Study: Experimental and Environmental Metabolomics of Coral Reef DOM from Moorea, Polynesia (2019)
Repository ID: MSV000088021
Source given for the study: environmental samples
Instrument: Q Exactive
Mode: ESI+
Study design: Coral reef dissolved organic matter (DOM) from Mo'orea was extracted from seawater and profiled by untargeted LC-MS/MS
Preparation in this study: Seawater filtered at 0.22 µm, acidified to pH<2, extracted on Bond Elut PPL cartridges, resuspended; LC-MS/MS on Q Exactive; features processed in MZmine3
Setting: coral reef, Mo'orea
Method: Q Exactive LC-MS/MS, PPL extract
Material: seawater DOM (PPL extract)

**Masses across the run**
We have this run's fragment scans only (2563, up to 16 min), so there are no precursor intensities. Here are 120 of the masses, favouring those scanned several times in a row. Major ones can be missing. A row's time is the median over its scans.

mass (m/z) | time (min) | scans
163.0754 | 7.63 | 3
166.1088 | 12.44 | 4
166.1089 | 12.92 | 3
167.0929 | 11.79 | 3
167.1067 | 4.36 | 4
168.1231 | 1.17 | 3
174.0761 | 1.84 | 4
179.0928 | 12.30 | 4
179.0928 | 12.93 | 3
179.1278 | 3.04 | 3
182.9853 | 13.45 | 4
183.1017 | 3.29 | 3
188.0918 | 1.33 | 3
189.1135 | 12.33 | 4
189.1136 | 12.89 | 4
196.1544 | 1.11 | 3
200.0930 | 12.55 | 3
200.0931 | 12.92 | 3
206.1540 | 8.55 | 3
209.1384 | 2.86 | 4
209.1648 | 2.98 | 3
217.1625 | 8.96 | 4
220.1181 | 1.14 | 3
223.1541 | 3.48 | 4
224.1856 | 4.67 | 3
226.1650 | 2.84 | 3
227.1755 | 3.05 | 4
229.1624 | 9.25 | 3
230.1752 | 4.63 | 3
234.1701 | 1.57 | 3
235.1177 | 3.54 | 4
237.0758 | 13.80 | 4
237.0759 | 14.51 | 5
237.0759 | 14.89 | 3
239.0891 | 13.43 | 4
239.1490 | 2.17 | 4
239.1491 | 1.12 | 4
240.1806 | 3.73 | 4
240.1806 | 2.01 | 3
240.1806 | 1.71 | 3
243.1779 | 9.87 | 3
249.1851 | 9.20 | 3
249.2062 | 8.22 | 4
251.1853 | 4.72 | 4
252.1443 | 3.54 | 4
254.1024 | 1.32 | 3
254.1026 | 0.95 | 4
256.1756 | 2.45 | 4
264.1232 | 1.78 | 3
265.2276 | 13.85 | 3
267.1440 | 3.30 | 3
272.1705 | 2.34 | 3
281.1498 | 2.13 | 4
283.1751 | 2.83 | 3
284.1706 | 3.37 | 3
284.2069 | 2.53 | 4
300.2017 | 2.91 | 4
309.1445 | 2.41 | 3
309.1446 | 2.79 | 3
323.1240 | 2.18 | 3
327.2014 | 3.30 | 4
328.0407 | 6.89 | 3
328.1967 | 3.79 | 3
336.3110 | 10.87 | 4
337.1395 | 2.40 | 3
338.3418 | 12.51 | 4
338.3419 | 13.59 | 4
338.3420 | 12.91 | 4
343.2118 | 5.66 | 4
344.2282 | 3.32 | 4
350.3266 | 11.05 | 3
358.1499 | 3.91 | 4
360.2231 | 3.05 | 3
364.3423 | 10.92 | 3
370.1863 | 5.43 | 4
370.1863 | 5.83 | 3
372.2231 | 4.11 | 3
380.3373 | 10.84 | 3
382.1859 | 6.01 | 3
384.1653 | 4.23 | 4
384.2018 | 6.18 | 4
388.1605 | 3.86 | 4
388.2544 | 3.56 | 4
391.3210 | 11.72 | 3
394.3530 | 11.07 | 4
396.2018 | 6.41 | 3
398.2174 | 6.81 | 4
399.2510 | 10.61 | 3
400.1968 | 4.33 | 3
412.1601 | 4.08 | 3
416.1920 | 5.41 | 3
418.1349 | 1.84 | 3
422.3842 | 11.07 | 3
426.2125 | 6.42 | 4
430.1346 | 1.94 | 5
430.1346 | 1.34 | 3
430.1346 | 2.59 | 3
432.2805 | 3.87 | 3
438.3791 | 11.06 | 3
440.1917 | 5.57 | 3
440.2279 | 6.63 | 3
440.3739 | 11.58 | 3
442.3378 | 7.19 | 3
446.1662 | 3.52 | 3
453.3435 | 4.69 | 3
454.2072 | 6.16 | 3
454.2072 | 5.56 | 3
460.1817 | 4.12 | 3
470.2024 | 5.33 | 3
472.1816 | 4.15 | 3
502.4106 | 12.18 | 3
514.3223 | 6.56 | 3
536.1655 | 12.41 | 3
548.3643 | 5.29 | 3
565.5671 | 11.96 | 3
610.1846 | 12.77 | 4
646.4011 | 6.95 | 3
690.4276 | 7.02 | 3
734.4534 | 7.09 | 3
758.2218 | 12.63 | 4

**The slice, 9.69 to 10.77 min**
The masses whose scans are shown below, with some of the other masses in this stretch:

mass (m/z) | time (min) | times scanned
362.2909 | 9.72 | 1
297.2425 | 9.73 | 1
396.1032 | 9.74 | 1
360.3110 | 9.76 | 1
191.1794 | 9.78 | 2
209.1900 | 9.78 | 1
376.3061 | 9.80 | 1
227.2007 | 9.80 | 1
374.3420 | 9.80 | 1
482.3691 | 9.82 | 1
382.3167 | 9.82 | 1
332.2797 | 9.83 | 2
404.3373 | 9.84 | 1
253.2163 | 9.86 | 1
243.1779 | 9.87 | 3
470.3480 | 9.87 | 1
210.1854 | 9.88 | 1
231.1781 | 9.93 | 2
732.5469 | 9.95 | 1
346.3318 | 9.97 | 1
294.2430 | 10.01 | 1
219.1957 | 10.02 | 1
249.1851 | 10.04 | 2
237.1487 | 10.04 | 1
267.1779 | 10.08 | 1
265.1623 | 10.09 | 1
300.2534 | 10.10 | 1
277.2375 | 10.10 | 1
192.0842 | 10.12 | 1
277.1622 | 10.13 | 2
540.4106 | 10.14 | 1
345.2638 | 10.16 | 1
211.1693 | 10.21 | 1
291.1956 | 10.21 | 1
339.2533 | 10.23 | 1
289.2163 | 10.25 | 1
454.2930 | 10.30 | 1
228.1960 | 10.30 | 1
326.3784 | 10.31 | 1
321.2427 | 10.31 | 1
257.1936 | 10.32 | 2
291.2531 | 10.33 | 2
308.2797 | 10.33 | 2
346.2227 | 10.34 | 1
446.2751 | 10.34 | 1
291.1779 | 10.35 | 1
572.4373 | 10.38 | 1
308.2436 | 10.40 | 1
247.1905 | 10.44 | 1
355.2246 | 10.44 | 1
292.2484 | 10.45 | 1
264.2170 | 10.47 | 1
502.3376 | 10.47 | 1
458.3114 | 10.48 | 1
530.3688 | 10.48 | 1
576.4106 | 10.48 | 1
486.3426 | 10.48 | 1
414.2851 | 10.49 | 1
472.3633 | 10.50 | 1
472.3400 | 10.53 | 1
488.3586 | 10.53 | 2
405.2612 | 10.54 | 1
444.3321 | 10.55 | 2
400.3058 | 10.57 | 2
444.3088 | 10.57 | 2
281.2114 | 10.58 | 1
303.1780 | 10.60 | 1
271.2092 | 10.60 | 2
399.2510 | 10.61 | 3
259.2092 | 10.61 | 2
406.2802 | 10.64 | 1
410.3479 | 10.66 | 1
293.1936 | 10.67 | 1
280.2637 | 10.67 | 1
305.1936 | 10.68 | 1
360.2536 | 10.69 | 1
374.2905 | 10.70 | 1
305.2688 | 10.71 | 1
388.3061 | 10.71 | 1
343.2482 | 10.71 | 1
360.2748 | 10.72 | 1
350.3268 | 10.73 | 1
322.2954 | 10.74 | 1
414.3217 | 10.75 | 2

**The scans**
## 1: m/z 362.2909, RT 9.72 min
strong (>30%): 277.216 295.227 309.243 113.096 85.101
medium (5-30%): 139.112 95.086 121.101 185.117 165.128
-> Candidate ion formulas, none certain: C19H40NO5+, score 0.69. If C19H40NO5+: assigned ions: 309.243 C19H33O3+, 295.227 C18H31O3+, 277.216 C18H29O2+, 185.117 C10H17O3+, 165.128 C11H17O+, 139.112 C9H15O+, 121.101 C9H13+, 113.096 C7H13O+, 95.086 C7H11+, 85.101 C6H13+.

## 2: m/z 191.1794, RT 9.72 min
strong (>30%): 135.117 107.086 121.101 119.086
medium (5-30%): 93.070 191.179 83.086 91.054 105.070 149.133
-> Composition C14H23+; not identified further. May be an in-source fragment. Confidence 1.00.
Annotated peaks:
m/z 83.086 C6H11+
m/z 91.054 C7H7+
m/z 93.070 C7H9+ (C7H14 lost)
m/z 105.070 C8H9+ (C6H14 lost)
m/z 107.086 C8H11+ (C6H12 lost)
m/z 119.086 C9H11+ (C5H12 lost)
m/z 121.101 C9H13+ (C5H10 lost)
m/z 135.117 C10H15+ (C4H8 lost)
m/z 149.133 C11H17+ (C3H6 lost)
m/z 191.179 precursor

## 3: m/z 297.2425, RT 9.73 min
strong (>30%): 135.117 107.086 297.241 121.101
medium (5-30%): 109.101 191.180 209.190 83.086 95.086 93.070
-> Composition C18H33O3+; not identified further. Confidence 1.00.
Annotated peaks:
m/z 83.086 C6H11+
m/z 93.070 C7H9+
m/z 95.086 C7H11+
m/z 107.086 C8H11+
m/z 109.101 C8H13+
m/z 121.101 C9H13+
m/z 135.117 C10H15+
m/z 191.180 C14H23+
m/z 209.190 C14H25O+ (C4H8O2 lost)
m/z 297.241 precursor

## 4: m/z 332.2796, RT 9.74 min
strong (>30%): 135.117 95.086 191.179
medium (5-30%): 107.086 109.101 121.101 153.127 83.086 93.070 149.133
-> C18H38NO4+; most likely C18H34O4 as [M+NH4]+. No structure assigned. Confidence 0.89.
Structure candidates for C18H34O4 [M+NH4]+, most likely first:
CC(C)CC(C)(C#CC(C)(CC(C)C)OCCO)OCCO 29%
other 71%
Annotated peaks:
m/z 83.086 C6H11+
m/z 93.070 C7H9+
m/z 95.086 C7H11+
m/z 107.086 C8H11+
m/z 109.101 C8H13+
m/z 121.101 C9H13+
m/z 135.117 C10H15+
m/z 149.133 C11H17+
m/z 153.127 C10H17O+

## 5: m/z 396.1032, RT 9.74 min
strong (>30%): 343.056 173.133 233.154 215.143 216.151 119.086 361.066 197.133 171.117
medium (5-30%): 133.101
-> Losses from the precursor: H2O + NH3 to 361.066. By mass alone: 173.133 C13H17+, 171.117 C13H15+, 133.101 C10H13+, 119.086 C9H11+.

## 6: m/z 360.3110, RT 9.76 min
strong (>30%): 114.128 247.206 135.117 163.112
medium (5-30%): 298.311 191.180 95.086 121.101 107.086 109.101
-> Tentative composition C20H42NO4+. A better scan would help confirm this. Confidence 0.80.
Annotated peaks:
m/z 95.086 C7H11+
m/z 107.086 C8H11+
m/z 109.101 C8H13+
m/z 121.101 C9H13+
m/z 135.117 C10H15+
m/z 163.112 C11H15O+
m/z 191.180 C14H23+
m/z 247.206 C17H27O+
m/z 298.311 C19H40NO+ (CH2O3 lost)

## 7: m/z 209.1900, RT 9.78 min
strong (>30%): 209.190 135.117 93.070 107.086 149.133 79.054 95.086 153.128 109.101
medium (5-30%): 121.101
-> Composition C14H25O+; not identified further. Confidence 1.00.
Annotated peaks:
m/z 79.054 C6H7+
m/z 93.070 C7H9+
m/z 95.086 C7H11+
m/z 107.086 C8H11+
m/z 109.101 C8H13+
m/z 121.101 C9H13+ (C5H12O lost)
m/z 135.117 C10H15+ (C4H10O lost)
m/z 149.133 C11H17+ (C3H8O lost)
m/z 153.128 C10H17O+ (C4H8 lost)
m/z 209.190 precursor

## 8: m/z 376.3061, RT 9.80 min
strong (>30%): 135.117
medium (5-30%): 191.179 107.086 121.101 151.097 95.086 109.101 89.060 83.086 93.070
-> C20H42NO5+; most likely C20H38O5 as [M+NH4]+. No structure assigned. Confidence 0.89.
Annotated peaks:
m/z 83.086 C6H11+
m/z 93.070 C7H9+
m/z 95.086 C7H11+
m/z 107.086 C8H11+
m/z 109.101 C8H13+
m/z 121.101 C9H13+
m/z 135.117 C10H15+
m/z 151.097 C6H15O4+
m/z 191.179 C14H23+

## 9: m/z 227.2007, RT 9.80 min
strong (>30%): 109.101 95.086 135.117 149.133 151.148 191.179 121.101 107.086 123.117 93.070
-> Composition C14H27O2+; not identified further. Confidence 1.00.
Annotated peaks:
m/z 93.070 C7H9+
m/z 95.086 C7H11+
m/z 107.086 C8H11+
m/z 109.101 C8H13+
m/z 121.101 C9H13+
m/z 123.117 C9H15+
m/z 149.133 C11H17+
m/z 151.148 C11H19+ (C3H8O2 lost)
m/z 191.179 C14H23+ (2 H2O lost)

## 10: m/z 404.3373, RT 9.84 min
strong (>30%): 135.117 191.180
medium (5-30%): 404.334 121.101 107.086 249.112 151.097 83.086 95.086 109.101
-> Candidate ion formulas, none certain: C22H46NO5+, score 0.65. The first would be C22H42O5 as [M+NH4]+. If C22H46NO5+: fragments: 191.180 C14H23+, 151.097 C6H15O4+, 135.117 C10H15+, 121.101 C9H13+, 109.101 C8H13+, 107.086 C8H11+, 95.086 C7H11+, 83.086 C6H11+.

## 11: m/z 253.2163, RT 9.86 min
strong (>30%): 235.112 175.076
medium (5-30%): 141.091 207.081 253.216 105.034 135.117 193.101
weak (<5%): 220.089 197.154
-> Composition C16H29O2+; not identified further. A better scan would help confirm this. Some main peaks are unassigned, so the spectrum may be mixed.

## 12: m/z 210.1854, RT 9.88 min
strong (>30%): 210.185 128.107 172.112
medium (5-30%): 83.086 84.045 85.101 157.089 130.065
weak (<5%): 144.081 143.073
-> Composition C13H24NO+; not identified further. A better scan would help confirm this. Confidence 0.97.
Annotated peaks:
m/z 83.086 C6H11+
m/z 84.045 C4H6NO+
m/z 85.101 C6H13+
m/z 128.107 C7H14NO+ (C6H10 lost)
m/z 210.185 precursor

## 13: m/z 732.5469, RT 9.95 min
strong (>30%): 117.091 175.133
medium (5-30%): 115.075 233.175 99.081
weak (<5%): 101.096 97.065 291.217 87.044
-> Likely PPG (12), CC(O)COC(C)COC(C)COC(C)COC(C)COC(C)COC(C)COC(C)COC(C)COC(C)COC(C)COC(C)CO (C36H74O13, [M+NH4]+). Confidence 0.89. Class: Organooxygen compounds.
Structure candidates for C36H74O13 [M+NH4]+, most likely first:
PPG (12), CC(O)COC(C)COC(C)COC(C)COC(C)COC(C)COC(C)COC(C)COC(C)COC(C)COC(C)COC(C)CO 89%
other 11%
Annotated peaks:
m/z 99.081 C6H11O+
m/z 115.075 C6H11O2+
m/z 117.091 C6H13O2+
m/z 175.133 C9H19O3+
m/z 233.175 C12H25O4+

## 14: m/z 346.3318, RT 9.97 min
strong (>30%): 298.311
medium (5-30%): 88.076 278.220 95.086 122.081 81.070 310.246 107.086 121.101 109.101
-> Candidate ion formulas, none certain: C20H44NO3+, score 0.63. If C20H44NO3+: assigned ions: 298.311 C19H40NO+, 122.081 C4H12NO3+, 121.101 C9H13+, 109.101 C8H13+, 107.086 C8H11+, 95.086 C7H11+, 88.076 C4H10NO+, 81.070 C6H9+.

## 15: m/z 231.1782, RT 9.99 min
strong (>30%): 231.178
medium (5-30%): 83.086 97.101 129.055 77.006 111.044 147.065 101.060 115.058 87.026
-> C13H27OS+; most likely C13H26OS as [M+H]+. No structure assigned. A better scan would help confirm this. Confidence 0.87.
Annotated peaks:
m/z 77.006 C2H5OS+
m/z 83.086 C6H11+
m/z 87.026 C4H7S+
m/z 97.101 C7H13+
m/z 115.058 C6H11S+
m/z 231.178 precursor

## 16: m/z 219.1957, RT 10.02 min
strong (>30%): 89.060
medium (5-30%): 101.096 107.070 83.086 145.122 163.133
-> Likely 1-[2-(2-butoxyethoxy)ethoxy]butane, CCCCOCCOCCOCCCC (C12H26O3, [M+H]+). Confidence 0.71. Class: Organooxygen compounds.
Structure candidates for C12H26O3 [M+H]+, most likely first:
1-[2-(2-butoxyethoxy)ethoxy]butane, CCCCOCCOCCOCCCC 71%
other 29%
Annotated peaks:
m/z 83.086 C6H11+
m/z 101.096 C6H13O+
m/z 107.070 C4H11O3+
m/z 145.122 C8H17O2+ (C4H10O lost)
m/z 163.133 C8H19O3+ (C4H8 lost)

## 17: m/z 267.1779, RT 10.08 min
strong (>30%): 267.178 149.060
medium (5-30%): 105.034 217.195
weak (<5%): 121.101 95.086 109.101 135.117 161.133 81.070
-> Tentative composition C16H27OS+. A better scan would help confirm this.

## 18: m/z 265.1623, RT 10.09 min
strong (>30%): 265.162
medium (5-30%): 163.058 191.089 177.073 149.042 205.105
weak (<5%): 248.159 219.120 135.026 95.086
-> Tentative composition C16H25OS+. Confidence 0.89.
Annotated peaks:
m/z 95.086 C7H11+
m/z 135.026 C8H7S+
m/z 149.042 C9H9S+
m/z 163.058 C10H11S+
m/z 177.073 C11H13S+ (C5H12O lost)
m/z 191.089 C12H15S+ (C4H10O lost)
m/z 205.105 C13H17S+ (C3H8O lost)
m/z 219.120 C14H19S+ (C2H6O lost)
m/z 248.159 C16H24S+•
m/z 265.162 precursor

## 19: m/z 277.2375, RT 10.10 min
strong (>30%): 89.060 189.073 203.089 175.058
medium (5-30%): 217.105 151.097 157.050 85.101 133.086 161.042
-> C15H33O4+; most likely C15H32O4 as [M+H]+. No structure assigned.

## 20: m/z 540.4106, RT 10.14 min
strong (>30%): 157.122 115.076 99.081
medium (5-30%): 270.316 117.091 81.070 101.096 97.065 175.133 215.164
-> Composition C27H58NO9+; not identified further. Confidence 0.99. Class: Organooxygen compounds.
Annotated peaks:
m/z 81.070 C6H9+
m/z 97.065 C6H9O+
m/z 99.081 C6H11O+
m/z 101.096 C6H13O+
m/z 115.076 C6H11O2+
m/z 117.091 C6H13O2+
m/z 157.122 C9H17O2+
m/z 175.133 C9H19O3+
m/z 215.164 C12H23O3+
m/z 270.316 C18H40N+

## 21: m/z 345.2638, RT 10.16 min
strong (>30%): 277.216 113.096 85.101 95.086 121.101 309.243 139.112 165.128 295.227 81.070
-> A weak lead: FA 18:1;O3 methyl ester, C19H36O5, [M+H]+. Confidence 0.54.
Annotated peaks:
m/z 81.070 C6H9+
m/z 85.101 C6H13+
m/z 95.086 C7H11+
m/z 113.096 C7H13O+
m/z 121.101 C9H13+
m/z 139.112 C9H15O+
m/z 165.128 C11H17O+
m/z 277.216 C18H29O2+
m/z 295.227 C18H31O3+
m/z 309.243 C19H33O3+ (2 H2O lost)

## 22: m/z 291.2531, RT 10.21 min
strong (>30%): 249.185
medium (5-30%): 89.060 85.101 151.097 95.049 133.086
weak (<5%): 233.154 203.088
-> C16H35O4+; most likely C16H34O4 as [M+H]+. No structure assigned.

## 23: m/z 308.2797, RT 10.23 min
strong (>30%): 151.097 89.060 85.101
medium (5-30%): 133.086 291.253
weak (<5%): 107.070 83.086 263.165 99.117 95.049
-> Comes out with scan 22, and the two masses fit one molecule, C16H34O4, as [M+H]+ there and [M+NH4]+ here. [M+NH4]+ of C16H34O4; a weak lead is 2-[2-(2-decoxyethoxy)ethoxy]ethanol, CCCCCCCCCCOCCOCCOCCO or something close to it. Confidence 0.56. Class: Organooxygen compounds.
Annotated peaks:
m/z 85.101 C6H13+
m/z 107.070 C4H11O3+
m/z 151.097 C6H15O4+
m/z 291.253 C16H35O4+ (NH3 lost)

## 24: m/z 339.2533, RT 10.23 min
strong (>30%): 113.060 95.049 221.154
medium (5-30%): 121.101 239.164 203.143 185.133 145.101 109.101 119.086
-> C20H35O4+; most likely C20H34O4 as [M+H]+. No structure assigned. Confidence 0.88.
Annotated peaks:
m/z 95.049 C6H7O+
m/z 109.101 C8H13+
m/z 113.060 C6H9O2+
m/z 119.086 C9H11+
m/z 121.101 C9H13+
m/z 145.101 C11H13+
m/z 185.133 C14H17+
m/z 221.154 C14H21O2+
m/z 239.164 C14H23O3+

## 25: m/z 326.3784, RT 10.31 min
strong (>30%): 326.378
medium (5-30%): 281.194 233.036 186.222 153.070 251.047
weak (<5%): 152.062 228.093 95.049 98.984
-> Composition C22H48N+; not identified further.

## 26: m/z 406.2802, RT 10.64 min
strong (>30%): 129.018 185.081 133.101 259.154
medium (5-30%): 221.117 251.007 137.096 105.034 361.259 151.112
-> [M+NH4]+ of C20H36O7; a weak lead is CCCCCCOC(=O)C(O)(CC(=O)OCCCC)CC(=O)OCCCC or something close to it. Confidence 0.52. Class: Carboxylic acids and derivatives.
Structure candidates for C20H36O7 [M+NH4]+, most likely first:
CCCCCCOC(=O)C(O)(CC(=O)OCCCC)CC(=O)OCCCC 25%
CCCCCCOC(=O)CC(O)(CC(=O)OCCCC)C(=O)OCCCC (in silico) 10%
other 65%
Annotated peaks:
m/z 105.034 C7H5O+
m/z 129.018 C5H5O4+
m/z 133.101 C10H13+
m/z 137.096 C9H13O+
m/z 151.112 C10H15O+
m/z 185.081 C9H13O4+
m/z 221.117 C13H17O3+
m/z 259.154 C13H23O5+
m/z 361.259 C19H37O6+ (CH3NO lost)

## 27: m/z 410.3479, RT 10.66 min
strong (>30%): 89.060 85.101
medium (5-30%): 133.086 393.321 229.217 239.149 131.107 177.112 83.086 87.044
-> [M+NH4]+ of C21H44O6; a weak lead is 2-[2-[2-[2-(2-undecoxyethoxy)ethoxy]ethoxy]ethoxy]ethanol, CCCCCCCCCCCOCCOCCOCCOCCOCCO or something close to it. Confidence 0.51. Class: Organooxygen compounds.
Annotated peaks:
m/z 83.086 C6H11+
m/z 85.101 C6H13+
m/z 87.044 C4H7O2+
m/z 131.107 C7H15O2+
m/z 239.149 C10H23O6+
m/z 393.321 C21H45O6+ (NH3 lost)

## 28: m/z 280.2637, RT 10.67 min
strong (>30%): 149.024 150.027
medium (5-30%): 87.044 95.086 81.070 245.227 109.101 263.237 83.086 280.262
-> Tentative composition C18H34NO+. Some main peaks are unassigned, so the spectrum may be mixed.

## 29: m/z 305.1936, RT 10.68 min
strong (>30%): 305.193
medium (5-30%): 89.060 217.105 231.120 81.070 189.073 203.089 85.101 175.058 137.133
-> By mass alone: 137.133 C10H17+, 89.060 C4H9O2+, 85.101 C6H13+, 81.070 C6H9+. Often a marker: 89.060 (polyethylene glycol unit); isomers are possible.

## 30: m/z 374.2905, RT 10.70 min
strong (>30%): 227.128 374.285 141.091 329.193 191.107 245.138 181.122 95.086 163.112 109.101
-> By mass alone: 163.112 C11H15O+, 141.091 C8H13O2+, 109.101 C8H13+, 95.086 C7H11+.

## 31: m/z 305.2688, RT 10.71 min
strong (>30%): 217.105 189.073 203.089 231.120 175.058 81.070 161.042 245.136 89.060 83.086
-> C17H37O4+; most likely C17H36O4 as [M+H]+. No structure assigned.

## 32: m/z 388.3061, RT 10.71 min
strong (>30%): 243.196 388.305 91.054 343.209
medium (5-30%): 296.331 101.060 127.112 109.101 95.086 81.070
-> Tentative composition C21H42NO5+. Confidence 0.75.
Annotated peaks:
m/z 81.070 C6H9+
m/z 91.054 C7H7+
m/z 95.086 C7H11+
m/z 101.060 C5H9O2+
m/z 109.101 C8H13+
m/z 127.112 C8H15O+
m/z 243.196 C14H27O3+
m/z 388.305 precursor

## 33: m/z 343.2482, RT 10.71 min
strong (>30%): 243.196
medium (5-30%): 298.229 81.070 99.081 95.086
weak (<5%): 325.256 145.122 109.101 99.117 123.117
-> Tentative composition C19H35O5+. Confidence 0.83.
Annotated peaks:
m/z 81.070 C6H9+
m/z 95.086 C7H11+
m/z 99.081 C6H11O+
m/z 109.101 C8H13+
m/z 145.122 C8H17O2+
m/z 243.196 C14H27O3+

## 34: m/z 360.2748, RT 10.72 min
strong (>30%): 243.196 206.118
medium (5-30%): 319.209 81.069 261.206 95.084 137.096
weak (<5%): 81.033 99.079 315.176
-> Tentative composition C19H38NO5+. Confidence 0.76.
Annotated peaks:
m/z 81.033 C5H5O+
m/z 137.096 C9H13O+
m/z 243.196 C14H27O3+
m/z 261.206 C14H29O4+ (C5H9NO lost)

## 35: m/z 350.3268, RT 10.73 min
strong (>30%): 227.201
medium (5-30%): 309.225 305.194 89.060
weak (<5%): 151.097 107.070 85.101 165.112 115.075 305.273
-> Composition C19H44NO4+; not identified further. A better scan would help confirm this. Some main peaks are unassigned, so the spectrum may be mixed.

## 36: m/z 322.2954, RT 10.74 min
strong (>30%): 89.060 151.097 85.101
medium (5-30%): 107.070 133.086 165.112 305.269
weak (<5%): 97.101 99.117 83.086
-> Elutes with scan 31, and the two masses fit one molecule, C17H36O4, as [M+H]+ there and [M+NH4]+ here. [M+NH4]+ of C17H36O4; a weak lead is 2-[2-(2-undecoxyethoxy)ethoxy]ethanol, CCCCCCCCCCCOCCOCCOCCO or something close to it. Confidence 0.69. Class: Organooxygen compounds.
Annotated peaks:
m/z 85.101 C6H13+
m/z 107.070 C4H11O3+
m/z 151.097 C6H15O4+
m/z 165.112 C7H17O4+
m/z 305.269 C17H37O4+ (NH3 lost)

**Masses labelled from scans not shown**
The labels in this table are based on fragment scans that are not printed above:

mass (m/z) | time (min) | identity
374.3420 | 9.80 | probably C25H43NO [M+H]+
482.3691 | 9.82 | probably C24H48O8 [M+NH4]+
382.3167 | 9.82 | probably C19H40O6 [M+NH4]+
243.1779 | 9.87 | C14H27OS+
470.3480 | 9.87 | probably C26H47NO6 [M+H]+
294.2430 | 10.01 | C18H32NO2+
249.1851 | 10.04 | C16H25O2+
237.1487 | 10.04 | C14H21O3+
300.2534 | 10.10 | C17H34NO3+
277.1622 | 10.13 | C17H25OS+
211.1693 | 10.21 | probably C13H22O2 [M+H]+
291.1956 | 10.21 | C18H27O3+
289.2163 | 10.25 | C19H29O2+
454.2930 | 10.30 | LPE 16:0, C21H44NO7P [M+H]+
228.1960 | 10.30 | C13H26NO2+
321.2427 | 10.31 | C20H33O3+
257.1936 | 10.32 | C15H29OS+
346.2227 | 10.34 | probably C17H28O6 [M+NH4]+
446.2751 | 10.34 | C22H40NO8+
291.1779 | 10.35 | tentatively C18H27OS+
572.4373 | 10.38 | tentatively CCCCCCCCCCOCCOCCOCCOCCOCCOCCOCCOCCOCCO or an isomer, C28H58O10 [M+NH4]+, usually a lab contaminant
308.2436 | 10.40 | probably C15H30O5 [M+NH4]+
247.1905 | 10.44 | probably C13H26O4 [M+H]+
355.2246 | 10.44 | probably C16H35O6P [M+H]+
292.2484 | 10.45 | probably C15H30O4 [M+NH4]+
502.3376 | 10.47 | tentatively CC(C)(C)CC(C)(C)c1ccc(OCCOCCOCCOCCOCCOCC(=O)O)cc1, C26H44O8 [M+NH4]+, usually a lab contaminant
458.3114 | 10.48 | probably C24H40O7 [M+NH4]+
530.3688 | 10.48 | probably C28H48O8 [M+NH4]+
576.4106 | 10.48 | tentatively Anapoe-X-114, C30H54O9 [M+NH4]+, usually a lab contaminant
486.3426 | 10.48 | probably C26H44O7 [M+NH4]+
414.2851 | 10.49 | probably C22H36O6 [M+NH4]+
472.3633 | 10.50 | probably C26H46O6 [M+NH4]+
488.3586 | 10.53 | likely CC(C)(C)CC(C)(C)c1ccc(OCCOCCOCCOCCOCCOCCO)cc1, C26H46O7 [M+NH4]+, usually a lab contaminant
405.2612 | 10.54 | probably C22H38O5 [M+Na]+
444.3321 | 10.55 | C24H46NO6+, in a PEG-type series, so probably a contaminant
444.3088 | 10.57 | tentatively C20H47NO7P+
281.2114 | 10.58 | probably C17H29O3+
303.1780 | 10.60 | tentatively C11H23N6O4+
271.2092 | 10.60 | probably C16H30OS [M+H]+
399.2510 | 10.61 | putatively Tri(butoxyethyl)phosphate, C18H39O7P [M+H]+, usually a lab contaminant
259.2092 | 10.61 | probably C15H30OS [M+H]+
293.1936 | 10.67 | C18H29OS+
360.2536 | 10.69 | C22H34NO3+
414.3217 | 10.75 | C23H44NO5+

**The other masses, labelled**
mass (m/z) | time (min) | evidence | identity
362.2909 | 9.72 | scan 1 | unknown
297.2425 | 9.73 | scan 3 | C18H33O3+
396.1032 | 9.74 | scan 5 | unknown
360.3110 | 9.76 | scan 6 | tentatively C20H42NO4+
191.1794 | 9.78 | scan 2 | C14H23+
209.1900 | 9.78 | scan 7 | C14H25O+
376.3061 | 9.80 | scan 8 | probably C20H38O5 [M+NH4]+
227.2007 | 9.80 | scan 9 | C14H27O2+
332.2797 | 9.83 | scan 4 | probably C18H34O4 [M+NH4]+
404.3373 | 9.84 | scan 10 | unknown
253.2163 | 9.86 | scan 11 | probably C16H29O2+ (the spectrum may be mixed)
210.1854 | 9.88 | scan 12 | probably C13H24NO+
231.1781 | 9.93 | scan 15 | probably C13H26OS [M+H]+
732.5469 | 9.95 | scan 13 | likely PPG (12), C36H74O13 [M+NH4]+, usually a lab contaminant
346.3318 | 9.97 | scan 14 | unknown
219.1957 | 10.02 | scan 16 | likely 1-[2-(2-butoxyethoxy)ethoxy]butane, C12H26O3 [M+H]+, usually a lab contaminant
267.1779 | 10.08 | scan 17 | tentatively C16H27OS+
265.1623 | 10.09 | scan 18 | tentatively C16H25OS+
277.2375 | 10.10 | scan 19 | probably C15H32O4 [M+H]+
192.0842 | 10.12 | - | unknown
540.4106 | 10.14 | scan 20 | C27H58NO9+
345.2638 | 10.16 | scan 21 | tentatively FA 18:1;O3 methyl ester, C19H36O5 [M+H]+
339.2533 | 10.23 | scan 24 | probably C20H34O4 [M+H]+
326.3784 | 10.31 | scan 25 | probably C22H48N+
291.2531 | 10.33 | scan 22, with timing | probably [M+H]+ of the molecule that gives 308.2797 (tentatively 2-[2-(2-decoxyethoxy)ethoxy]ethanol or an isomer), usually a lab contaminant
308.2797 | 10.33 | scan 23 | tentatively 2-[2-(2-decoxyethoxy)ethoxy]ethanol or an isomer, C16H34O4 [M+NH4]+, usually a lab contaminant
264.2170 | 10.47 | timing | probably [M+NH4]+ of the molecule that gives 247.1905 (C13H26O4)
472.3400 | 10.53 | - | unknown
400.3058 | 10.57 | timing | probably [M+NH4]+ of the molecule that gives 405.2612 (C22H38O5)
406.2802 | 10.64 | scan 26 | tentatively CCCCCCOC(=O)C(O)(CC(=O)OCCCC)CC(=O)OCCCC or an isomer, C20H36O7 [M+NH4]+, usually a lab contaminant
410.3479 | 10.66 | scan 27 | tentatively 2-[2-[2-[2-(2-undecoxyethoxy)ethoxy]ethoxy]ethoxy]ethanol or an isomer, C21H44O6 [M+NH4]+, usually a lab contaminant
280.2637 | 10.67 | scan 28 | tentatively C18H34NO+ (the spectrum may be mixed)
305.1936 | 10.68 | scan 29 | unknown
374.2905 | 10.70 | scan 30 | unknown
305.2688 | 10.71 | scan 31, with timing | probably [M+H]+ of the molecule that gives 322.2954 (tentatively 2-[2-(2-undecoxyethoxy)ethoxy]ethanol or an isomer), usually a lab contaminant
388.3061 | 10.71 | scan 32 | tentatively C21H42NO5+
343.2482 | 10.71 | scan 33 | tentatively C19H35O5+
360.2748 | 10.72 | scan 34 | tentatively C19H38NO5+
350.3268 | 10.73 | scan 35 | probably C19H44NO4+ (the spectrum may be mixed), in a PEG-type series, so probably a contaminant
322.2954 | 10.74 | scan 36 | tentatively 2-[2-(2-undecoxyethoxy)ethoxy]ethanol or an isomer, C17H36O4 [M+NH4]+, usually a lab contaminant

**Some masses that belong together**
- At 10.33 min, 2 masses probably come from one molecule, tentatively 2-[2-(2-decoxyethoxy)ethoxy]ethanol or an isomer (C16H34O4), usually a lab contaminant: 308.2797 [M+NH4]+ and 291.2531 [M+H]+.
- At 10.44 min, 2 masses probably come from one molecule, C13H26O4: 247.1905 [M+H]+ and 264.2170 [M+NH4]+.
- At 10.54 min, 2 masses probably come from one molecule, C22H38O5: 405.2612 [M+Na]+ and 400.3058 [M+NH4]+.
- At 10.74 min, 2 masses probably come from one molecule, tentatively 2-[2-(2-undecoxyethoxy)ethoxy]ethanol or an isomer (C17H36O4), usually a lab contaminant: 322.2954 [M+NH4]+ and 305.2688 [M+H]+.